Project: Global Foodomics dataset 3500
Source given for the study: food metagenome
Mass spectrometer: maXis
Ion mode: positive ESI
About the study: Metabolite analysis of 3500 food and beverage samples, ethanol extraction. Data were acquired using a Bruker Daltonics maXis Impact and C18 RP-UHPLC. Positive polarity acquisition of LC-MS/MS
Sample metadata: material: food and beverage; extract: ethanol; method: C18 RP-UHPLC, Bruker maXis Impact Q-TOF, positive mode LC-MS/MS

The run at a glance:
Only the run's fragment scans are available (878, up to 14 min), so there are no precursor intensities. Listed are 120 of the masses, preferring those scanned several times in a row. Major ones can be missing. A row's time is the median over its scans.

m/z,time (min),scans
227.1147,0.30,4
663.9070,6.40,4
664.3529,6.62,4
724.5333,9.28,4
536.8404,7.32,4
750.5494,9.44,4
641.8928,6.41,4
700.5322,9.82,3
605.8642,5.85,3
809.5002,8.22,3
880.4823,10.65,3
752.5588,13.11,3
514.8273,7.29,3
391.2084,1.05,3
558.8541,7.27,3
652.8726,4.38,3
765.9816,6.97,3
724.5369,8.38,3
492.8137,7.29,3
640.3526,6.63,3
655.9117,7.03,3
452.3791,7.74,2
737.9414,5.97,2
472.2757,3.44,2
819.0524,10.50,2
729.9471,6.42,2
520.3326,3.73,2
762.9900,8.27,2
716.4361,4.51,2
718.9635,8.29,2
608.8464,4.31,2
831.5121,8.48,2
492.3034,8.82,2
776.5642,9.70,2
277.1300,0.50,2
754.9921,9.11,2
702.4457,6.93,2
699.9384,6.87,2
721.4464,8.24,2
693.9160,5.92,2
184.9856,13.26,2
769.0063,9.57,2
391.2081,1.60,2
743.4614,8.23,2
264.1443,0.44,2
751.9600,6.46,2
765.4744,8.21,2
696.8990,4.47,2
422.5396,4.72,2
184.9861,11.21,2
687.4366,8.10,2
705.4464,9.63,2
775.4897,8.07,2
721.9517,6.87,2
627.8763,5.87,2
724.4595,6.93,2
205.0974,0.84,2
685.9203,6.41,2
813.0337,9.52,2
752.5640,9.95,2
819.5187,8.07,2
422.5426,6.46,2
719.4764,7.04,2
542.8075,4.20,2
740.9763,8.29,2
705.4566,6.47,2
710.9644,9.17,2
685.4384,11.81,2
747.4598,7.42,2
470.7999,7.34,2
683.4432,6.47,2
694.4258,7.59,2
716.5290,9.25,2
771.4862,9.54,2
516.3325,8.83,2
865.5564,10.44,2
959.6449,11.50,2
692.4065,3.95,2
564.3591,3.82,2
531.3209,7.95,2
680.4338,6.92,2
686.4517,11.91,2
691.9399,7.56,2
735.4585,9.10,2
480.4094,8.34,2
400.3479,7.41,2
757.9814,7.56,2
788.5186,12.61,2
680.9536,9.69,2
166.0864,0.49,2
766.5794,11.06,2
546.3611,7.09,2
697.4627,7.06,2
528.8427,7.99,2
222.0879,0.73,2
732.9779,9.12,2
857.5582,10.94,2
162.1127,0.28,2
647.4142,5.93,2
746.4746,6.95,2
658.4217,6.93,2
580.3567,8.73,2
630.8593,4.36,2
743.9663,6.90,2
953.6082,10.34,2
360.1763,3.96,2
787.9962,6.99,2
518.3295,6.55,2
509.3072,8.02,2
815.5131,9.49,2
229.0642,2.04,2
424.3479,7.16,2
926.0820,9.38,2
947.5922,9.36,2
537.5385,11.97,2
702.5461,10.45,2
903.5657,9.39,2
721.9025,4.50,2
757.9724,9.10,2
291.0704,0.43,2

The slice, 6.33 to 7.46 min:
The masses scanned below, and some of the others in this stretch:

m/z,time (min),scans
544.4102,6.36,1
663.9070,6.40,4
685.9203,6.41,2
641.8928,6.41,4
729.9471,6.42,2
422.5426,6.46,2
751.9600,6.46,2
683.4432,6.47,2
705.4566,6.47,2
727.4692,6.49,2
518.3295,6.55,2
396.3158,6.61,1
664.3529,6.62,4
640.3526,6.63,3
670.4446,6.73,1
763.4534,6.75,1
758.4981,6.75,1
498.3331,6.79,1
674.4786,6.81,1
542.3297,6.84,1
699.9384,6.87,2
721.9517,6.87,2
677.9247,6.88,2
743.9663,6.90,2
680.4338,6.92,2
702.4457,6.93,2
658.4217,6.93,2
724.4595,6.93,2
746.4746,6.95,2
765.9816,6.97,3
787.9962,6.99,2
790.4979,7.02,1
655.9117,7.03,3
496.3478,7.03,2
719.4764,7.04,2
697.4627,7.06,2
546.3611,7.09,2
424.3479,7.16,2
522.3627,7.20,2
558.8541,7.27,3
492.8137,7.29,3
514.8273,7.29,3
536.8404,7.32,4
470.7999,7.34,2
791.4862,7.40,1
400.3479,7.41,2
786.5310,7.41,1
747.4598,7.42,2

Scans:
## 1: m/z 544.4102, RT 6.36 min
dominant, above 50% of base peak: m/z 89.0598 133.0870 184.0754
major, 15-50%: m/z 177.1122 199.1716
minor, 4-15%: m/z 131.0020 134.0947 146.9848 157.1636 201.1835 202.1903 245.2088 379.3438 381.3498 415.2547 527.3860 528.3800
Neutral losses: NH3 to 527.3860. Low-mass fragments fit 89.0598 C4H9O2+.

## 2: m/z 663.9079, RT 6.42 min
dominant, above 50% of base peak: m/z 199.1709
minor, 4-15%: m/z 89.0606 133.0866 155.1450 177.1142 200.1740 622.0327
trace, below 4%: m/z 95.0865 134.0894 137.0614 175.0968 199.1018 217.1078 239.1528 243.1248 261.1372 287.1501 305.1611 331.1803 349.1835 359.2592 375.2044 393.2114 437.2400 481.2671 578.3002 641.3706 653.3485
Low-mass fragments fit 155.1450 C10H19O+, 89.0606 C4H9O2+.

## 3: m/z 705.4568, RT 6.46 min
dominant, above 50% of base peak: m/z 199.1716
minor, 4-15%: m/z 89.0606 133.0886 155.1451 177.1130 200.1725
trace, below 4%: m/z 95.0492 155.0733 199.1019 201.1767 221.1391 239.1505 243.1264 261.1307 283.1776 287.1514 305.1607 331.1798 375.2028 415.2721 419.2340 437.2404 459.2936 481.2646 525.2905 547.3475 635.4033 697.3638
Low-mass fragments fit 155.1451 C10H19O+, 89.0606 C4H9O2+.

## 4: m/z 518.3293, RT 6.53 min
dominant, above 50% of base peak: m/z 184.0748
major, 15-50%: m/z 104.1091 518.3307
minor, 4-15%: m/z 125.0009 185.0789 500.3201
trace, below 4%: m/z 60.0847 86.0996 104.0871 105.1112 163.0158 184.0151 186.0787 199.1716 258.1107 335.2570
Ion C26H49NO7P+, likely [M+H]+ of C26H48NO7P; structure open. Likely class: Glycerophospholipids.
Fragment ions: 125.0009 C2H6O4P+ | 500.3201 C26H47NO6P+ (H2O lost) | 518.3307 precursor

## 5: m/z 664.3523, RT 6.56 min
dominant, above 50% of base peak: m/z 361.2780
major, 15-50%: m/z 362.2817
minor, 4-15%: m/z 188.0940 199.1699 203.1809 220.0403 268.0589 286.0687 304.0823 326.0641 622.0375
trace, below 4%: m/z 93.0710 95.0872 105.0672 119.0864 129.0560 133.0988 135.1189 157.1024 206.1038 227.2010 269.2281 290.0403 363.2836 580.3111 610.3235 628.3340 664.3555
Ion C31H55NO12P+, likely [M+H]+ of C31H54NO12P; structure open.
Ranked candidates for C31H54NO12P [M+H]+: CCCCCC=CCC=CCC=CCC=CCCCC(=O)OC(CO)COP(=O)(O)OCCNCC1(O)OCC(O)C(O)C1O (in silico): 15% | CCCCCC=CCC=CCC=CCC=CCCCC(=O)OCC(O)COP(=O)(O)OCCNCC1(O)OCC(O)C(O)C1O (in silico): 6% | other: 79%
Fragment ions: 188.0940 C8H14NO4+ | 199.1699 C12H23O2+ | 203.1809 C15H23+

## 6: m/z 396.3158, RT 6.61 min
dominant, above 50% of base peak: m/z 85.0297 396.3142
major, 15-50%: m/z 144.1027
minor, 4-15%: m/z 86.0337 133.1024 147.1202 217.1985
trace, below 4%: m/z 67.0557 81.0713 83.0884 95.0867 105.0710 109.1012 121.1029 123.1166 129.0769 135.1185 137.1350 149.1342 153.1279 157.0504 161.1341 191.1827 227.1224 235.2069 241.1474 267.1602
Ion formula C23H42NO4+; adduct and structure open. Likely class: Fatty Acyls.
Fragment ions: 85.0297 C4H5O2+ | 95.0867 C7H11+ | 105.0710 C8H9+ | 109.1012 C8H13+ | 123.1166 C9H15+ | 144.1027 C7H14NO2+ | 153.1279 C10H17O+ | 235.2069 C16H27O+ (C7H15NO3 lost) | 396.3142 precursor

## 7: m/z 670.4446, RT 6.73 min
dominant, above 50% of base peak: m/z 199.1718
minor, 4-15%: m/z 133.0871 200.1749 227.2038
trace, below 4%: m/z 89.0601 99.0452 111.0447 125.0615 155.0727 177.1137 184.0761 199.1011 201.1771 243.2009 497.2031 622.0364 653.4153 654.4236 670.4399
Ion C32H64NO13+, likely [M+NH4]+ of C32H60O13; structure open.
Ranked candidates for C32H60O13 [M+NH4]+: CCCCCCCCCC(=O)OCCOCCOCCOCCOCCOCCOCCOCCOC(=O)CCCCC(=O)O: 8% | CCCCCCCCCC(=O)OCCOCCOCCOCCOCCOCCOCCOCCOC1COC2C(O)COC12 (in silico): 5% | other: 87%
Fragment ions: 199.1718 C12H23O2+ | 670.4399 precursor

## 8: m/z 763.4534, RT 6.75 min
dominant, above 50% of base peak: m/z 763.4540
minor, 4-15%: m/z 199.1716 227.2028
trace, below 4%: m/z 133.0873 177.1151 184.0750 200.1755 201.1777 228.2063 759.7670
Ion C36H68NaO15+, likely [M+Na]+ of C36H68O15; structure open. Another ion of the same compound would help confirm this.
Fragment ions: 199.1716 C12H23O2+ | 227.2028 C14H27O2+ | 763.4540 precursor

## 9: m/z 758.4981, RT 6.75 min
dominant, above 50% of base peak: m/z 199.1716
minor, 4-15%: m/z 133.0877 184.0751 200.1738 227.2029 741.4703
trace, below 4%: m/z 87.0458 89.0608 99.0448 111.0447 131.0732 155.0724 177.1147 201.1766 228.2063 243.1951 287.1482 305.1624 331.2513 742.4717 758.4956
Elutes with scan 8, and together they fit one molecule, C36H68O15, as [M+Na]+ there and [M+NH4]+ here. That would make the ion C36H72NO15+.
Ranked candidates for C36H68O15 [M+NH4]+: CCCCCCCCCC(=O)OCCOCCOCCOCCOCCOCCOCCOCCOCCOCCOC(=O)CCCCC(=O)O: 43% | other: 57%
Fragment ions: 184.0751 C12H10NO+ | 199.1716 C12H23O2+ | 227.2029 C14H27O2+ | 741.4703 C36H69O15+ (NH3 lost) | 758.4956 precursor

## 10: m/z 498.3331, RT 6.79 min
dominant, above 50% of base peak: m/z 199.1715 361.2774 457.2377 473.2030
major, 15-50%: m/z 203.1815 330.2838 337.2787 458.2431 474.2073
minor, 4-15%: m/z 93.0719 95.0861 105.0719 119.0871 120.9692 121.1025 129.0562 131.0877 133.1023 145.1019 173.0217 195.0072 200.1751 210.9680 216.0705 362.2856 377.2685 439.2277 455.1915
Low-mass fragments fit 95.0861 C7H11+, 93.0719 C7H9+.

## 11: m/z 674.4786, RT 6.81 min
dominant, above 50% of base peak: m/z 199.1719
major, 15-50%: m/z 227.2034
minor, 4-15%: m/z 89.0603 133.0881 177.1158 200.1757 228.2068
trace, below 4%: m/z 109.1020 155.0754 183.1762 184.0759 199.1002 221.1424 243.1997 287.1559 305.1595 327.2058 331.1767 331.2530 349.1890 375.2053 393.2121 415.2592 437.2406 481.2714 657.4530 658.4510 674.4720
Tentative formulas, best first: C36H68NO10+, score 0.09. Low-mass fragments fit 89.0603 C4H9O2+.

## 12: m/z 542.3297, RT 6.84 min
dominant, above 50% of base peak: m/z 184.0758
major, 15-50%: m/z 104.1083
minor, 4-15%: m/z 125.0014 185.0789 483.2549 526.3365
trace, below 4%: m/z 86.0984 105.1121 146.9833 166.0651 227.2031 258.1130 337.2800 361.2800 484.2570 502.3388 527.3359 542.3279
Probably LPC 20:5, C28H48NO7P, as [M+H]+.
Fragment ions: 104.1083 C5H14NO+ | 125.0014 C2H6O4P+ | 483.2549 C25H40O7P+ (C3H9N lost) | 542.3279 precursor

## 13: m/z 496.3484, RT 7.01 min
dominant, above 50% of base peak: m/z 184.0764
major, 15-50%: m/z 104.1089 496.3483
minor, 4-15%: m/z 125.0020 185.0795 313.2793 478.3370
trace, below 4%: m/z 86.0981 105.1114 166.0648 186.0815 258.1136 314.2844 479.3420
Tentative formulas, best first: C24H50NO9+, score 0.86. Under C24H50NO9+: assigned product ions: 478.3370 C24H48NO8+, 184.0764 C12H10NO+, 104.1089 C5H14NO+.

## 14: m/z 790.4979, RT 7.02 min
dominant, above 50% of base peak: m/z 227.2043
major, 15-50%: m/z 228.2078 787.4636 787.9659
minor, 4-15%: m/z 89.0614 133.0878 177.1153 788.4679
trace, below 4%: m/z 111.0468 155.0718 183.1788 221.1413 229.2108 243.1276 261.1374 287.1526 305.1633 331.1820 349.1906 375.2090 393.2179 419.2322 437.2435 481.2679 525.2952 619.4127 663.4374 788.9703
Best ion formula, uncertain: C40H72NO14+.

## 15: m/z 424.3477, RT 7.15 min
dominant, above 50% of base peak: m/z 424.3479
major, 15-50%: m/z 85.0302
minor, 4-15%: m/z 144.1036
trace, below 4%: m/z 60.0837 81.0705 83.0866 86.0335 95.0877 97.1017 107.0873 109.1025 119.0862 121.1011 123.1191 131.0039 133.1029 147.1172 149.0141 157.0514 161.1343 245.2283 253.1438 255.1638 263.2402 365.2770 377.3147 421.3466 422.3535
Ion formula C25H46NO4+; adduct and structure open. Likely class: Fatty Acyls. This scan alone may not settle the call.
Fragment ions: 81.0705 C6H9+ | 85.0302 C4H5O2+ | 109.1025 C8H13+ | 144.1036 C7H14NO2+ | 263.2402 C18H31O+ (C7H15NO3 lost)

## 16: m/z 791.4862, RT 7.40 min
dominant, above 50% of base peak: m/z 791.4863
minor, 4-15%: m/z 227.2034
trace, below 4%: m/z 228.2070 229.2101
Ion C38H72NaO15+, likely [M+Na]+ of C38H72O15; structure open. Another ion of the same compound would help confirm this.
Fragment ions: 227.2034 C14H27O2+ | 791.4863 precursor

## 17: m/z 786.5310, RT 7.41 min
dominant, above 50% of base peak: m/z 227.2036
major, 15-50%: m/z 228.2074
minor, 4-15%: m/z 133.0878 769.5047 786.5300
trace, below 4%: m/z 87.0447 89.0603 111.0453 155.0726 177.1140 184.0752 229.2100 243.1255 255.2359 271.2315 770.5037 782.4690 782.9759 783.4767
Appears at about the same time as scan 16, and the two masses fit one molecule, C38H72O15, as [M+Na]+ there and [M+NH4]+ here. That would make the ion C38H76NO15+.

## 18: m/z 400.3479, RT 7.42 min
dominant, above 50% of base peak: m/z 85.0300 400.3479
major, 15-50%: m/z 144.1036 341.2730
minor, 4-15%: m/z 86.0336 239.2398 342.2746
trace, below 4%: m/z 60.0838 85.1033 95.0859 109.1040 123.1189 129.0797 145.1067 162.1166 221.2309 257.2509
Neutral losses: C3H9N to 341.2730. Low-mass fragments fit 85.0300 C4H5O2+.

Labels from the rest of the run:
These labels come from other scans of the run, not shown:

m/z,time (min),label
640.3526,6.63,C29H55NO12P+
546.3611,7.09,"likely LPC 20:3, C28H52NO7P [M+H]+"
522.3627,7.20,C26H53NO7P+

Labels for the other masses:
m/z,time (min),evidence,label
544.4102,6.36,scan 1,unknown
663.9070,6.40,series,"likely a PEG-type polymer or detergent, one of a series 44.026 Da apart in neutral mass"
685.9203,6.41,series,"likely a PEG-type polymer or detergent, one of a series 44.026 Da apart in neutral mass"
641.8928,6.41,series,"likely a PEG-type polymer or detergent, one of a series 44.026 Da apart in neutral mass"
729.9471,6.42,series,"likely a PEG-type polymer or detergent, one of a series 44.026 Da apart in neutral mass"
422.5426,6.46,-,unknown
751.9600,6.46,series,"likely a PEG-type polymer or detergent, one of a series 44.026 Da apart in neutral mass"
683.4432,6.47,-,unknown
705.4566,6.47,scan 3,unknown
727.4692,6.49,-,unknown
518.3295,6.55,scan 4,probably C26H48NO7P [M+H]+
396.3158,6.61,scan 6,C23H42NO4+
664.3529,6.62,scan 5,probably C31H54NO12P [M+H]+
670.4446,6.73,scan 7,probably C32H60O13 [M+NH4]+
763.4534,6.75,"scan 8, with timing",probably [M+Na]+ of the molecule that gives 758.4981 (C36H68O15)
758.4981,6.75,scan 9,probably C36H68O15 [M+NH4]+
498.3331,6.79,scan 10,unknown
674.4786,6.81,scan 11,unknown
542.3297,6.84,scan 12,"likely LPC 20:5, C28H48NO7P [M+H]+"
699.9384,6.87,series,"likely a PEG-type polymer or detergent, one of a series 44.026 Da apart in neutral mass"
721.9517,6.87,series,"likely a PEG-type polymer or detergent, one of a series 44.026 Da apart in neutral mass"
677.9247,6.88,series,"likely a PEG-type polymer or detergent, one of a series 44.026 Da apart in neutral mass"
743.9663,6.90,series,"likely a PEG-type polymer or detergent, one of a series 44.026 Da apart in neutral mass"
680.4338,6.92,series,"likely a PEG-type polymer or detergent, one of a series 44.026 Da apart in neutral mass"
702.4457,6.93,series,"likely a PEG-type polymer or detergent, one of a series 44.026 Da apart in neutral mass"
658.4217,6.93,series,"likely a PEG-type polymer or detergent, one of a series 44.026 Da apart in neutral mass"
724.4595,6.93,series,"likely a PEG-type polymer or detergent, one of a series 44.026 Da apart in neutral mass"
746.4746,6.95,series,"likely a PEG-type polymer or detergent, one of a series 44.026 Da apart in neutral mass"
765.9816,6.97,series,"likely a PEG-type polymer or detergent, one of a series 44.026 Da apart in neutral mass"
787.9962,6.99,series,"likely a PEG-type polymer or detergent, one of a series 44.026 Da apart in neutral mass"
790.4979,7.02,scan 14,"tentatively C40H72NO14+, in a PEG-type series, so probably a contaminant"
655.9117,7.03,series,"likely a PEG-type polymer or detergent, one of a series 44.026 Da apart in neutral mass"
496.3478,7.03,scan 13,unknown
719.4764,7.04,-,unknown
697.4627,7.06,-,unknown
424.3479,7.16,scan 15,probably C25H46NO4+
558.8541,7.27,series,"likely a PEG-type polymer or detergent, one of a series 44.026 Da apart in neutral mass"
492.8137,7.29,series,"likely a PEG-type polymer or detergent, one of a series 44.026 Da apart in neutral mass"
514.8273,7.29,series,"likely a PEG-type polymer or detergent, one of a series 44.026 Da apart in neutral mass"
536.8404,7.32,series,"likely a PEG-type polymer or detergent, one of a series 44.026 Da apart in neutral mass"
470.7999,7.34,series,"likely a PEG-type polymer or detergent, one of a series 44.026 Da apart in neutral mass"
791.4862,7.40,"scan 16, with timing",probably [M+Na]+ of the molecule that gives 786.5310 (C38H72O15)
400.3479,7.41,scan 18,unknown
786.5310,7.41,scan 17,probably C38H72O15 [M+NH4]+ (the spectrum may be mixed)
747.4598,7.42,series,"likely a PEG-type polymer or detergent, one of a series 44.026 Da apart in neutral mass"

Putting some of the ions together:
- At 6.75 min, 2 masses probably come from one molecule, C36H68O15: 758.4981 [M+NH4]+ and 763.4534 [M+Na]+.
- At 7.41 min, 2 masses probably come from one molecule, C38H72O15: 786.5310 [M+NH4]+ and 791.4862 [M+Na]+.